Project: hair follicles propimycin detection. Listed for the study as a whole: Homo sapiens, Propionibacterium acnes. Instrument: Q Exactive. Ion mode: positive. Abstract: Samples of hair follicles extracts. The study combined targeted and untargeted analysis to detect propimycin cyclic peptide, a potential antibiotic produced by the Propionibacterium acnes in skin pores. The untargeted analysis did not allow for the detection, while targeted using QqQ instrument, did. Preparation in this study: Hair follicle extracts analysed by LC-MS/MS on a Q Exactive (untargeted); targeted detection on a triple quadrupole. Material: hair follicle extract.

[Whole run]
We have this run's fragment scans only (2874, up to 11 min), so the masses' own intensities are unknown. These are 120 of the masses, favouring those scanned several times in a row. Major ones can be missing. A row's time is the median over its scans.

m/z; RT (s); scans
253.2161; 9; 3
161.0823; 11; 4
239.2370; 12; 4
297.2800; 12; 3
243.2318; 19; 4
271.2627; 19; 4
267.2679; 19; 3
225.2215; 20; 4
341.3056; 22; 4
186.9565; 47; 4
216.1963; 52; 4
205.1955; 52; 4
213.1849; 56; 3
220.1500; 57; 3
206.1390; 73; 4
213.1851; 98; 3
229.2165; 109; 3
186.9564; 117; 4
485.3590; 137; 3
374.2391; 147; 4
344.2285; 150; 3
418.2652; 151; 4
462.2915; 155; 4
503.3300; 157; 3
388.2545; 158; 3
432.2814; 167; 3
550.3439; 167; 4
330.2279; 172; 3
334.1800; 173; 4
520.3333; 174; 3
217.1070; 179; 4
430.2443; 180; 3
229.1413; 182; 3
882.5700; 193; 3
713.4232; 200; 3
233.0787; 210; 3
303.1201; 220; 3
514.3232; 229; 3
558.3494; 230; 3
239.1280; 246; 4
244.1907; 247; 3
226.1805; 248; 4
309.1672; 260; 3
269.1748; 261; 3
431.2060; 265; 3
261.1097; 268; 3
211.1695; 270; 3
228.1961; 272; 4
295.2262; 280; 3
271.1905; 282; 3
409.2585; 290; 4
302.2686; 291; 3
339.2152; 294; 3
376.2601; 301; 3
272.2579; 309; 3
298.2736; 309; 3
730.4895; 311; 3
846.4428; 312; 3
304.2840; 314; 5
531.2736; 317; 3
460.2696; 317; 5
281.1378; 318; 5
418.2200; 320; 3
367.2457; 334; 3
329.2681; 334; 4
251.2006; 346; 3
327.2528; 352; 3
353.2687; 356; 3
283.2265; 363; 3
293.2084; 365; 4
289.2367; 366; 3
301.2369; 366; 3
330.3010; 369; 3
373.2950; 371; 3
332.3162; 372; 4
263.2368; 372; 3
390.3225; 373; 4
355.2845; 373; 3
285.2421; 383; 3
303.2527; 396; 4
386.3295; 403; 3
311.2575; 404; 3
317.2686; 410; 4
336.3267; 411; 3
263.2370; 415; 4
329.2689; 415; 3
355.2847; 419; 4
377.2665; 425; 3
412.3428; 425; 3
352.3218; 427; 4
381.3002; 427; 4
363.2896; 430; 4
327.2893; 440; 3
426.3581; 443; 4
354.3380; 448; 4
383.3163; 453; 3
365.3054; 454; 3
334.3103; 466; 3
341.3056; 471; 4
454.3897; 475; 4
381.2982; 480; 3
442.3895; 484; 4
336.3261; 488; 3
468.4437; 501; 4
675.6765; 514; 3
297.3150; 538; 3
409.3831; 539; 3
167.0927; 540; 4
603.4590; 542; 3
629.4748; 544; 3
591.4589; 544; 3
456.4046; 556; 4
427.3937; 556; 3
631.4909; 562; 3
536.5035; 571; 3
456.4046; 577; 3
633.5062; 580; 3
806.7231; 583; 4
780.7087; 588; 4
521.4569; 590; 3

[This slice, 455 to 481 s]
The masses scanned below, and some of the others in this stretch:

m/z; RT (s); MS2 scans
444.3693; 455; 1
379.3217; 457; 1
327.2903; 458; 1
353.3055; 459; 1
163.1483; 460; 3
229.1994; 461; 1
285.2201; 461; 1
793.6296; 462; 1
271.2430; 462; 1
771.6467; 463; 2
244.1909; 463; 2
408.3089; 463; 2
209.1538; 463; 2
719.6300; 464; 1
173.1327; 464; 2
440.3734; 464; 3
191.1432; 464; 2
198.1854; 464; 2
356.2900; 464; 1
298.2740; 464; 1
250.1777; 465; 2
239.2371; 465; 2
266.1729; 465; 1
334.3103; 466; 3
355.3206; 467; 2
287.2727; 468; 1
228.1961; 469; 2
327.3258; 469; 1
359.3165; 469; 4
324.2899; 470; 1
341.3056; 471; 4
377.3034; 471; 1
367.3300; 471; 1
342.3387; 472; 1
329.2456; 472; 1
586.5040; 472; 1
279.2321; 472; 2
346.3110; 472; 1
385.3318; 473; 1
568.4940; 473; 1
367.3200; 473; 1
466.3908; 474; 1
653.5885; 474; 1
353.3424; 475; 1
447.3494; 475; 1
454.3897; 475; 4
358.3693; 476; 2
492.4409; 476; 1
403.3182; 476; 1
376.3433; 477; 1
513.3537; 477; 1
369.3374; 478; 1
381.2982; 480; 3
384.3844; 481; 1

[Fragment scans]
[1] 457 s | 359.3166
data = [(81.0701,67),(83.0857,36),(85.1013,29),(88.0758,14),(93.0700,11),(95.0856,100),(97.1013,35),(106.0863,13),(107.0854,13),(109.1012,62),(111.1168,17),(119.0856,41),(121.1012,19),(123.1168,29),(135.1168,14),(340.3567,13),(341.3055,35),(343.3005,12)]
Lipid MG 18:0 (C21H42O4, [M+H]+); chains and positions are not fixed.
Peaks:
- 81.0701 C6H9+
- 83.0857 C6H11+
- 85.1013 C6H13+
- 93.0700 C7H9+
- 95.0856 C7H11+
- 97.1013 C7H13+
- 107.0854 C8H11+
- 109.1012 C8H13+
- 111.1168 C8H15+
- 119.0856 C9H11+
- 341.3055 C21H41O3+ (H2O lost)

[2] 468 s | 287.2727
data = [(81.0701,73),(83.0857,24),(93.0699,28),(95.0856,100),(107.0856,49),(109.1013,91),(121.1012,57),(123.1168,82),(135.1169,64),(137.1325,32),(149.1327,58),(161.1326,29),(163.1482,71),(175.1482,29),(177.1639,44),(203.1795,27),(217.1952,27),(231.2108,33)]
Precursor loses C4H8 to 231.2108. Ranked ion formulas (unconfirmed): C21H35+, score 0.78. Assuming C21H35+: fragments: 231.2108 C17H27+, 217.1952 C16H25+, 203.1795 C15H23+, 177.1639 C13H21+, 175.1482 C13H19+, 163.1482 C12H19+, 161.1326 C12H17+, 137.1325 C10H17+, 109.1013 C8H13+, 107.0856 C8H11+, 95.0856 C7H11+, 93.0699 C7H9+, 83.0857 C6H11+, 81.0701 C6H9+.

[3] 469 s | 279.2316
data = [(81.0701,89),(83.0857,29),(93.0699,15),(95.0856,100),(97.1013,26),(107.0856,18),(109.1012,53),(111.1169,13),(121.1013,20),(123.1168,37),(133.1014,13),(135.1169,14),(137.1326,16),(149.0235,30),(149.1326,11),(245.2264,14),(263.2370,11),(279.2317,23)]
Probably FA 18:3, C18H30O2, as [M+H]+.
Peaks:
- 81.0701 C6H9+ (C12H22O2 lost)
- 83.0857 C6H11+ (C12H20O2 lost)
- 93.0699 C7H9+ (C11H22O2 lost)
- 95.0856 C7H11+ (C11H20O2 lost)
- 97.1013 C7H13+ (C11H18O2 lost)
- 107.0856 C8H11+ (C10H20O2 lost)
- 109.1012 C8H13+ (C10H18O2 lost)
- 111.1169 C8H15+ (C10H16O2 lost)
- 133.1014 C10H13+ (C8H18O2 lost)
- 137.1326 C10H17+ (C8H14O2 lost)
- 279.2317 C18H31O2+ (precursor)

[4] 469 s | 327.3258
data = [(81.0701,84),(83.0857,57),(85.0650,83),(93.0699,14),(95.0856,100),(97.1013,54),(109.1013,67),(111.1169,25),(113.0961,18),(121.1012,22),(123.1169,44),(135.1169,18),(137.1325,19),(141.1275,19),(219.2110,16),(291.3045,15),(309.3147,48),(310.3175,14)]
Likely formula C21H42O2 ([M+H]+, ion C21H43O2+).
Peaks:
- 81.0701 C6H9+
- 83.0857 C6H11+
- 85.0650 C5H9O+
- 93.0699 C7H9+
- 95.0856 C7H11+
- 97.1013 C7H13+
- 109.1013 C8H13+
- 111.1169 C8H15+
- 113.0961 C7H13O+
- 137.1325 C10H17+
- 141.1275 C9H17O+ (C12H26O lost)
- 291.3045 C21H39+ (2 H2O lost)
- 309.3147 C21H41O+ (H2O lost)

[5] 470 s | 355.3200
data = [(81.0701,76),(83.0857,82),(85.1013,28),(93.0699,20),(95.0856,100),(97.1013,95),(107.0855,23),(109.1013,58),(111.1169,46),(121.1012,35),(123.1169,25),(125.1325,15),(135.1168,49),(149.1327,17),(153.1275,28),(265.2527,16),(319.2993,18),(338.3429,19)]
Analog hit: Lactobacillic acid | CCCCCCC1CC1CCCCCCCCCC(=O)O | [M+H]+ | delta +58.0419 | +C3H6O. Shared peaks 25, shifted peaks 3. That gives C22H42O3 ([M+H]+). The formula is firmer than the structure.
Peaks:
- 81.0701 C6H9+
- 83.0857 C6H11+
- 85.1013 C6H13+
- 93.0699 C7H9+
- 95.0856 C7H11+
- 97.1013 C7H13+
- 107.0855 C8H11+
- 109.1013 C8H13+
- 111.1169 C8H15+
- 125.1325 C9H17+
- 153.1275 C10H17O+
- 319.2993 C22H39O+ (2 H2O lost)

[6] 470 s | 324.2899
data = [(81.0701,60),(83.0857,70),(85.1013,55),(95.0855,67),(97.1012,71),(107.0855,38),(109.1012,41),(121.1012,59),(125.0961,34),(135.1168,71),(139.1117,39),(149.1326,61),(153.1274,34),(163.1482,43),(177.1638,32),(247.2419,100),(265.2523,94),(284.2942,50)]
Tentative composition C20H38NO2+.
Peaks:
- 81.0701 C6H9+
- 83.0857 C6H11+
- 85.1013 C6H13+
- 95.0855 C7H11+
- 97.1012 C7H13+
- 107.0855 C8H11+
- 109.1012 C8H13+
- 125.0961 C8H13O+ (C12H25NO lost)
- 139.1117 C9H15O+ (C11H23NO lost)
- 153.1274 C10H17O+ (C10H21NO lost)
- 163.1482 C12H19+ (C8H19NO2 lost)
- 177.1638 C13H21+ (C7H17NO2 lost)
- 247.2419 C18H31+ (C2H7NO2 lost)
- 265.2523 C18H33O+ (C2H5NO lost)

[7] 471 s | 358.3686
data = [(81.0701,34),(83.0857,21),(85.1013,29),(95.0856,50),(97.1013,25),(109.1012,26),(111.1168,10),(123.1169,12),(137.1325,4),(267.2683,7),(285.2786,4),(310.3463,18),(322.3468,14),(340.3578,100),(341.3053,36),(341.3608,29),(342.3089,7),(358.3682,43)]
Likely formula C22H47NO2 ([M+H]+, ion C22H48NO2+).
Peaks:
- 81.0701 C6H9+
- 83.0857 C6H11+
- 85.1013 C6H13+
- 95.0856 C7H11+
- 97.1013 C7H13+
- 109.1012 C8H13+
- 111.1168 C8H15+
- 137.1325 C10H17+
- 285.2786 C18H37O2+ (C4H11N lost)
- 310.3463 C21H44N+ (CH4O2 lost)
- 322.3468 C22H44N+ (2 H2O lost)
- 340.3578 C22H46NO+ (H2O lost)
- 358.3682 C22H48NO2+ (precursor)

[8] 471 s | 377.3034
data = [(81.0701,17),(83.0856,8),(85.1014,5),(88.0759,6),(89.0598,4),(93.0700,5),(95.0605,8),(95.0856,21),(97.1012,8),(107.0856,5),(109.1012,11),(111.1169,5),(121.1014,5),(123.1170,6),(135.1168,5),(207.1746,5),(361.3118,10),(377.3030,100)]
Elutes with scan 5, and together they fit one molecule, C22H42O3, as [M+H]+ there and [M+Na]+ here. That would make the ion C22H42NaO3+.
Peaks:
- 81.0701 C6H9+
- 83.0856 C6H11+
- 85.1014 C6H13+
- 93.0700 C7H9+
- 95.0856 C7H11+
- 97.1012 C7H13+
- 107.0856 C8H11+
- 109.1012 C8H13+
- 111.1169 C8H15+
- 207.1746 C14H23O+
- 377.3030 C22H42NaO3+ (precursor)

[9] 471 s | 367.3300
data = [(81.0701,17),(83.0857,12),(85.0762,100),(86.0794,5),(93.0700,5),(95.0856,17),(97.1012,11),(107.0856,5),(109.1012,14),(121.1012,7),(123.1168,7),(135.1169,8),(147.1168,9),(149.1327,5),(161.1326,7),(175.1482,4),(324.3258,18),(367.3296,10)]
Tentative composition C22H43N2O2+.
Ranked candidates for C22H42N2O2 [M+H]+:
- 12-hydroxy-N-pyrrolidin-1-yloctadec-9-enamide, CCCCCCC(O)CC=CCCCCCCCC(=O)NN1CCCC1, p=0.48
- something else, p=0.52
Peaks:
- 81.0701 C6H9+
- 83.0857 C6H11+
- 85.0762 C4H9N2+
- 93.0700 C7H9+
- 95.0856 C7H11+
- 97.1012 C7H13+
- 107.0856 C8H11+
- 109.1012 C8H13+
- 147.1168 C11H15+
- 161.1326 C12H17+
- 324.3258 C21H42NO+ (HNCO lost)
- 367.3296 C22H43N2O2+ (precursor)

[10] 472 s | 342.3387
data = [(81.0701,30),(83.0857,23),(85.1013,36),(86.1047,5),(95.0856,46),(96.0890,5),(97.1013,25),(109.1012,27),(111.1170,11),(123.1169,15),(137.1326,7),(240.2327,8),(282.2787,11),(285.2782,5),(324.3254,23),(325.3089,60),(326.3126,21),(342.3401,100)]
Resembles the [M+H]+ spectrum of Heptadecanoyl Ethanolamide (CCCCCCCCCCCCCCCCC(=O)NCCO, m/z 314.3054); the precursor differs by +C2H4. (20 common, 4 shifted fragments) Ion C21H44NO2+, neutral C21H43NO2. Suggests C2H4 more (chain two carbons longer, or two methyls). The scaffold is a hypothesis.
Peaks:
- 81.0701 C6H9+
- 83.0857 C6H11+
- 85.1013 C6H13+
- 95.0856 C7H11+
- 97.1013 C7H13+
- 109.1012 C8H13+
- 111.1170 C8H15+
- 137.1326 C10H17+
- 324.3254 C21H42NO+ (H2O lost)
- 325.3089 C21H41O2+ (NH3 lost)
- 342.3401 C21H44NO2+ (precursor)

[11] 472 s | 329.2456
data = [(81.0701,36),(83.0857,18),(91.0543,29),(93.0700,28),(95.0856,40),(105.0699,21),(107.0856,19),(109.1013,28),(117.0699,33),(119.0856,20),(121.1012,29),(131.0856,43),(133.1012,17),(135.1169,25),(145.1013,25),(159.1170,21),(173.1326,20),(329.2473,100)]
Probably FA 22:5;O, C22H34O3, as [M+H-H2O]+.
Peaks:
- 81.0701 C6H9+
- 83.0857 C6H11+
- 91.0543 C7H7+
- 93.0700 C7H9+
- 95.0856 C7H11+
- 105.0699 C8H9+
- 107.0856 C8H11+
- 109.1013 C8H13+
- 117.0699 C9H9+
- 119.0856 C9H11+
- 131.0856 C10H11+ (C12H22O2 lost)
- 133.1012 C10H13+ (C12H20O2 lost)
- 145.1013 C11H13+ (C11H20O2 lost)
- 159.1170 C12H15+ (C10H18O2 lost)
- 173.1326 C13H17+ (C9H16O2 lost)
- 329.2473 C22H33O2+ (precursor)

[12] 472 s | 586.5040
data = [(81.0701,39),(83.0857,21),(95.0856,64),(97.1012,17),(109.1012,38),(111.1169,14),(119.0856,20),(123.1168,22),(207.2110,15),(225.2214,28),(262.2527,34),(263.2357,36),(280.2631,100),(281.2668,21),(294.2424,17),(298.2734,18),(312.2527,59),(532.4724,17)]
Ion formula C34H68NO6+; adduct and structure open.
Peaks:
- 81.0701 C6H9+
- 83.0857 C6H11+
- 95.0856 C7H11+
- 97.1012 C7H13+
- 109.1012 C8H13+
- 111.1169 C8H15+
- 119.0856 C9H11+
- 207.2110 C15H27+
- 225.2214 C15H29O+
- 262.2527 C18H32N+
- 263.2357 C18H31O+
- 280.2631 C18H34NO+
- 294.2424 C18H32NO2+
- 298.2734 C18H36NO2+
- 312.2527 C18H34NO3+
- 532.4724 C34H62NO3+ (3 H2O lost)

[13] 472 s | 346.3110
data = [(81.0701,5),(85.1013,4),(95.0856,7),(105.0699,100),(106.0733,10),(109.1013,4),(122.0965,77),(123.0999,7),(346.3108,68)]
Likely formula C23H39NO ([M+H]+, ion C23H40NO+). Likely class: Fatty Acyls.
Ranked candidates for C23H39NO [M+H]+:
- N-(2-phenylethyl)pentadecanamide, CCCCCCCCCCCCCCC(=O)NCCc1ccccc1, p=0.05
- something else, p=0.95
Peaks:
- 81.0701 C6H9+
- 85.1013 C6H13+
- 95.0856 C7H11+
- 105.0699 C8H9+
- 109.1013 C8H13+
- 122.0965 C8H12N+
- 346.3108 C23H40NO+ (precursor)

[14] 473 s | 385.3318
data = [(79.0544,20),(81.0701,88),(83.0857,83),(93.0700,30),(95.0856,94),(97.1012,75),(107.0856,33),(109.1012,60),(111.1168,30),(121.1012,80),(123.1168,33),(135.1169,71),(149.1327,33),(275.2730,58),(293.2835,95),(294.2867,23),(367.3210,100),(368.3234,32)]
Precursor loses H2O to 367.3210. By mass alone: 111.1168 C8H15+, 109.1012 C8H13+, 107.0856 C8H11+, 97.1012 C7H13+, 95.0856 C7H11+, 93.0700 C7H9+, 83.0857 C6H11+, 81.0701 C6H9+, 79.0544 C6H7+.

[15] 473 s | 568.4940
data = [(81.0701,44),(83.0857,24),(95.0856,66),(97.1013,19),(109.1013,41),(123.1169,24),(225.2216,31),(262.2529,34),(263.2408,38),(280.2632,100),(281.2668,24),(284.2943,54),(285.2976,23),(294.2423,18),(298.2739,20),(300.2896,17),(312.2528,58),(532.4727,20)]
Likely formula C34H65NO5 ([M+H]+, ion C34H66NO5+).
Peaks:
- 81.0701 C6H9+
- 83.0857 C6H11+
- 95.0856 C7H11+
- 97.1013 C7H13+
- 109.1013 C8H13+
- 225.2216 C15H29O+
- 262.2529 C18H32N+
- 280.2632 C18H34NO+
- 284.2943 C18H38NO+
- 294.2423 C18H32NO2+
- 298.2739 C18H36NO2+
- 300.2896 C18H38NO2+
- 312.2528 C18H34NO3+
- 532.4727 C34H62NO3+ (2 H2O lost)

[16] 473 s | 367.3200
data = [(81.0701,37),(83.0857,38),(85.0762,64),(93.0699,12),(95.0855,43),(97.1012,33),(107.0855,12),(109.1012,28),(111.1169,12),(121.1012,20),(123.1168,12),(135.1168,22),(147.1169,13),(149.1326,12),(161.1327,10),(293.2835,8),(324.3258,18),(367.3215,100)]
Ion formula C23H43O3+; adduct and structure open. Likely class: Glycerolipids.
Peaks:
- 81.0701 C6H9+
- 83.0857 C6H11+
- 93.0699 C7H9+
- 95.0855 C7H11+
- 97.1012 C7H13+
- 107.0855 C8H11+
- 109.1012 C8H13+
- 111.1169 C8H15+
- 147.1169 C11H15+
- 161.1327 C12H17+
- 293.2835 C20H37O+ (C3H6O2 lost)
- 367.3215 C23H43O3+ (precursor)

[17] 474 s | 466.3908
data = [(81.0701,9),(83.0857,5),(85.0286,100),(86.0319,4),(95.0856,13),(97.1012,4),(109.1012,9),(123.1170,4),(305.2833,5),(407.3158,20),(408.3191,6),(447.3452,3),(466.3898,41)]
[M+H]+ of CAR 21:2, C28H51NO4 (rule-based lipid annotation). Double-bond position and branching are not determined.
Peaks:
- 81.0701 C6H9+
- 83.0857 C6H11+
- 85.0286 C4H5O2+
- 95.0856 C7H11+
- 97.1012 C7H13+
- 109.1012 C8H13+
- 305.2833 C21H37O+ (C7H15NO3 lost)
- 407.3158 C25H43O4+ (C3H9N lost)
- 466.3898 C28H52NO4+ (precursor)

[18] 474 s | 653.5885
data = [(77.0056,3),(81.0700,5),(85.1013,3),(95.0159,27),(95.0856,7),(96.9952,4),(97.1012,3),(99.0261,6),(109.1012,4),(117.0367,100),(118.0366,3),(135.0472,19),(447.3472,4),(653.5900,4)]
By mass alone: 95.0856 C7H11+. Ranked ion formulas (unconfirmed): C41H81O3S+, score 0.11.

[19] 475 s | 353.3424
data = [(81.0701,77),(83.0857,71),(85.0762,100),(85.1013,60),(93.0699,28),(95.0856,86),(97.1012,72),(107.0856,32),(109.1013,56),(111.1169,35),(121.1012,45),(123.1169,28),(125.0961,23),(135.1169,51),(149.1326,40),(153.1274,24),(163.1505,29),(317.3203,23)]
Tentative composition C23H45O2+.
Peaks:
- 81.0701 C6H9+
- 83.0857 C6H11+
- 85.1013 C6H13+
- 93.0699 C7H9+
- 95.0856 C7H11+
- 97.1012 C7H13+
- 107.0856 C8H11+
- 109.1013 C8H13+
- 111.1169 C8H15+
- 125.0961 C8H13O+
- 153.1274 C10H17O+
- 317.3203 C23H41+ (2 H2O lost)

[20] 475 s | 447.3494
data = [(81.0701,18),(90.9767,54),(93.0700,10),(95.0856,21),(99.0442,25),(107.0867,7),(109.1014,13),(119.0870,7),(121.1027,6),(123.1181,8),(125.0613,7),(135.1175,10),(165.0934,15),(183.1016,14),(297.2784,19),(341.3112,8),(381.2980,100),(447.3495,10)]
By mass alone: 109.1014 C8H13+, 99.0442 C5H7O2+, 95.0856 C7H11+, 93.0700 C7H9+, 81.0701 C6H9+.

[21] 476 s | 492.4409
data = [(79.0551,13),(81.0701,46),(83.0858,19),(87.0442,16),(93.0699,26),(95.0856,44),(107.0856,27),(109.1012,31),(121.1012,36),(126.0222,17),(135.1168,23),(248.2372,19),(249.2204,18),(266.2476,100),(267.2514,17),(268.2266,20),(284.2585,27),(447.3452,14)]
Tentative composition C31H58NO3+.
Peaks:
- 79.0551 C6H7+
- 81.0701 C6H9+
- 83.0858 C6H11+
- 87.0442 C4H7O2+
- 93.0699 C7H9+
- 95.0856 C7H11+
- 107.0856 C8H11+
- 109.1012 C8H13+
- 248.2372 C17H30N+
- 249.2204 C17H29O+
- 266.2476 C17H32NO+
- 268.2266 C16H30NO2+
- 284.2585 C17H34NO2+

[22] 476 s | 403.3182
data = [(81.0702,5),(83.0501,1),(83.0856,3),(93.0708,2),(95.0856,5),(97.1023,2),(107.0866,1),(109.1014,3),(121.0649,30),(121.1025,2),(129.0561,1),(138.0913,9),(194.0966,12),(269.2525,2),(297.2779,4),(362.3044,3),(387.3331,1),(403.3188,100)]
By mass alone: 109.1014 C8H13+, 95.0856 C7H11+, 93.0708 C7H9+, 83.0856 C6H11+, 81.0702 C6H9+. Ranked ion formulas (unconfirmed): C21H43N2O5+, score 0.09.

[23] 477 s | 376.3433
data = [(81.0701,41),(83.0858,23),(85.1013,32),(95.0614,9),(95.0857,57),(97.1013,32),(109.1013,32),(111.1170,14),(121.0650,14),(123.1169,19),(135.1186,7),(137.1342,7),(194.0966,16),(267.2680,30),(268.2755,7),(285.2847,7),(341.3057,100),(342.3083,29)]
C21H42O4, [M+NH4]+: MG 18:0 or an isomer (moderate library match). The spectrum gives chain length, not branching or attachment site. Belongs to monoacylglycerol.
Peaks:
- 81.0701 C6H9+
- 83.0858 C6H11+
- 85.1013 C6H13+
- 95.0857 C7H11+
- 97.1013 C7H13+
- 109.1013 C8H13+
- 111.1170 C8H15+
- 267.2680 C18H35O+
- 341.3057 C21H41O3+ (H2O + NH3 lost)

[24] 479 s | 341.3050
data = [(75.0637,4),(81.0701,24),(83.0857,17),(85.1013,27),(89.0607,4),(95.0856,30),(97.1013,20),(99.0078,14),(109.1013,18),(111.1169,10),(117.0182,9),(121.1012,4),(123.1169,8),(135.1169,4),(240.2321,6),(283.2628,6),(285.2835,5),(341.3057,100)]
Probably MG 18:0, C21H42O4, as [M+H-H2O]+.
Peaks:
- 81.0701 C6H9+
- 83.0857 C6H11+
- 85.1013 C6H13+
- 95.0856 C7H11+
- 97.1013 C7H13+
- 109.1013 C8H13+
- 111.1169 C8H15+
- 283.2628 C18H35O2+ (C3H6O lost)
- 341.3057 C21H41O3+ (precursor)

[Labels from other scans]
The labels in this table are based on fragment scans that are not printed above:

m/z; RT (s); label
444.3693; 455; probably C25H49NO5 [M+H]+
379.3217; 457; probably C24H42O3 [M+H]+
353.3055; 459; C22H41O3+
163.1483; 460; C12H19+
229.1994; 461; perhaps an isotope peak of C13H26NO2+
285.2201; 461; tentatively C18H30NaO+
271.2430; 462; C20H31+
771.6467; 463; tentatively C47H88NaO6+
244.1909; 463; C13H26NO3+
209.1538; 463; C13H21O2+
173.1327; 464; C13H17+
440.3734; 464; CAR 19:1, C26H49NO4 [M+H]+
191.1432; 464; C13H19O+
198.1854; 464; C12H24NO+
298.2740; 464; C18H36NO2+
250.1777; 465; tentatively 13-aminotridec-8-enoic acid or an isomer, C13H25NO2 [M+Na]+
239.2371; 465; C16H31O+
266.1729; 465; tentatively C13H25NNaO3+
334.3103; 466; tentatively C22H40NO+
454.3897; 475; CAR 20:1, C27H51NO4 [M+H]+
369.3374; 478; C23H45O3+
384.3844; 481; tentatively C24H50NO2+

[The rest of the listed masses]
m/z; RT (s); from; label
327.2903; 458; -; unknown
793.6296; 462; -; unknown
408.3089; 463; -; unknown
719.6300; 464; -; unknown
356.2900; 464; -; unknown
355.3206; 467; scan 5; probably C22H42O3 [M+H]+
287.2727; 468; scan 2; unknown
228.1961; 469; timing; probably [M+H]+ of the molecule that gives 250.1777 (tentatively 13-aminotridec-8-enoic acid or an isomer)
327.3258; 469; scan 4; probably C21H42O2 [M+H]+
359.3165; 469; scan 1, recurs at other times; MG 18:0, C21H42O4 [M+H]+ (perhaps background, or a peak's tail)
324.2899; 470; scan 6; tentatively C20H38NO2+
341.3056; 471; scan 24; likely MG 18:0, C21H42O4 [M+H-H2O]+
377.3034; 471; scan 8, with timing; probably [M+Na]+ of the molecule that gives 355.3206 (C22H42O3)
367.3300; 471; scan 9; tentatively C22H43N2O2+
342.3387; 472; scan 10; probably C21H43NO2 [M+H]+
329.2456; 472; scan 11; likely FA 22:5;O, C22H34O3 [M+H-H2O]+
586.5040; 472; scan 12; C34H68NO6+
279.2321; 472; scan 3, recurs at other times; likely FA 18:3, C18H30O2 [M+H]+ (perhaps background, or a peak's tail)
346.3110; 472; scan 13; probably C23H39NO [M+H]+
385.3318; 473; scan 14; unknown
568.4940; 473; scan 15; probably C34H65NO5 [M+H]+
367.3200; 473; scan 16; C23H43O3+
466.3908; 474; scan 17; CAR 21:2, C28H51NO4 [M+H]+
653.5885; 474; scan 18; unknown
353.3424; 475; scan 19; tentatively C23H45O2+
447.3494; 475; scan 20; unknown
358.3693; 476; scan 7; probably C22H47NO2 [M+H]+
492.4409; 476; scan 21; tentatively C31H58NO3+
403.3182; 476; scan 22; unknown
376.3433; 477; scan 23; tentatively MG 18:0 or an isomer, C21H42O4 [M+NH4]+
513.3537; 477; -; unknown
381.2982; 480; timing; probably [M+Na]+ of the molecule that gives 376.3433 (tentatively MG 18:0 or an isomer)

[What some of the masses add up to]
- At 465 s, 2 masses probably come from one molecule, tentatively 13-aminotridec-8-enoic acid or an isomer (C13H25NO2): 250.1777 [M+Na]+ and 228.1961 [M+H]+.
- At 467 s, 2 masses probably come from one molecule, C22H42O3: 355.3206 [M+H]+ and 377.3034 [M+Na]+.
- At 477 s, 2 masses probably come from one molecule, tentatively MG 18:0 or an isomer (C21H42O4): 376.3433 [M+NH4]+ and 381.2982 [M+Na]+.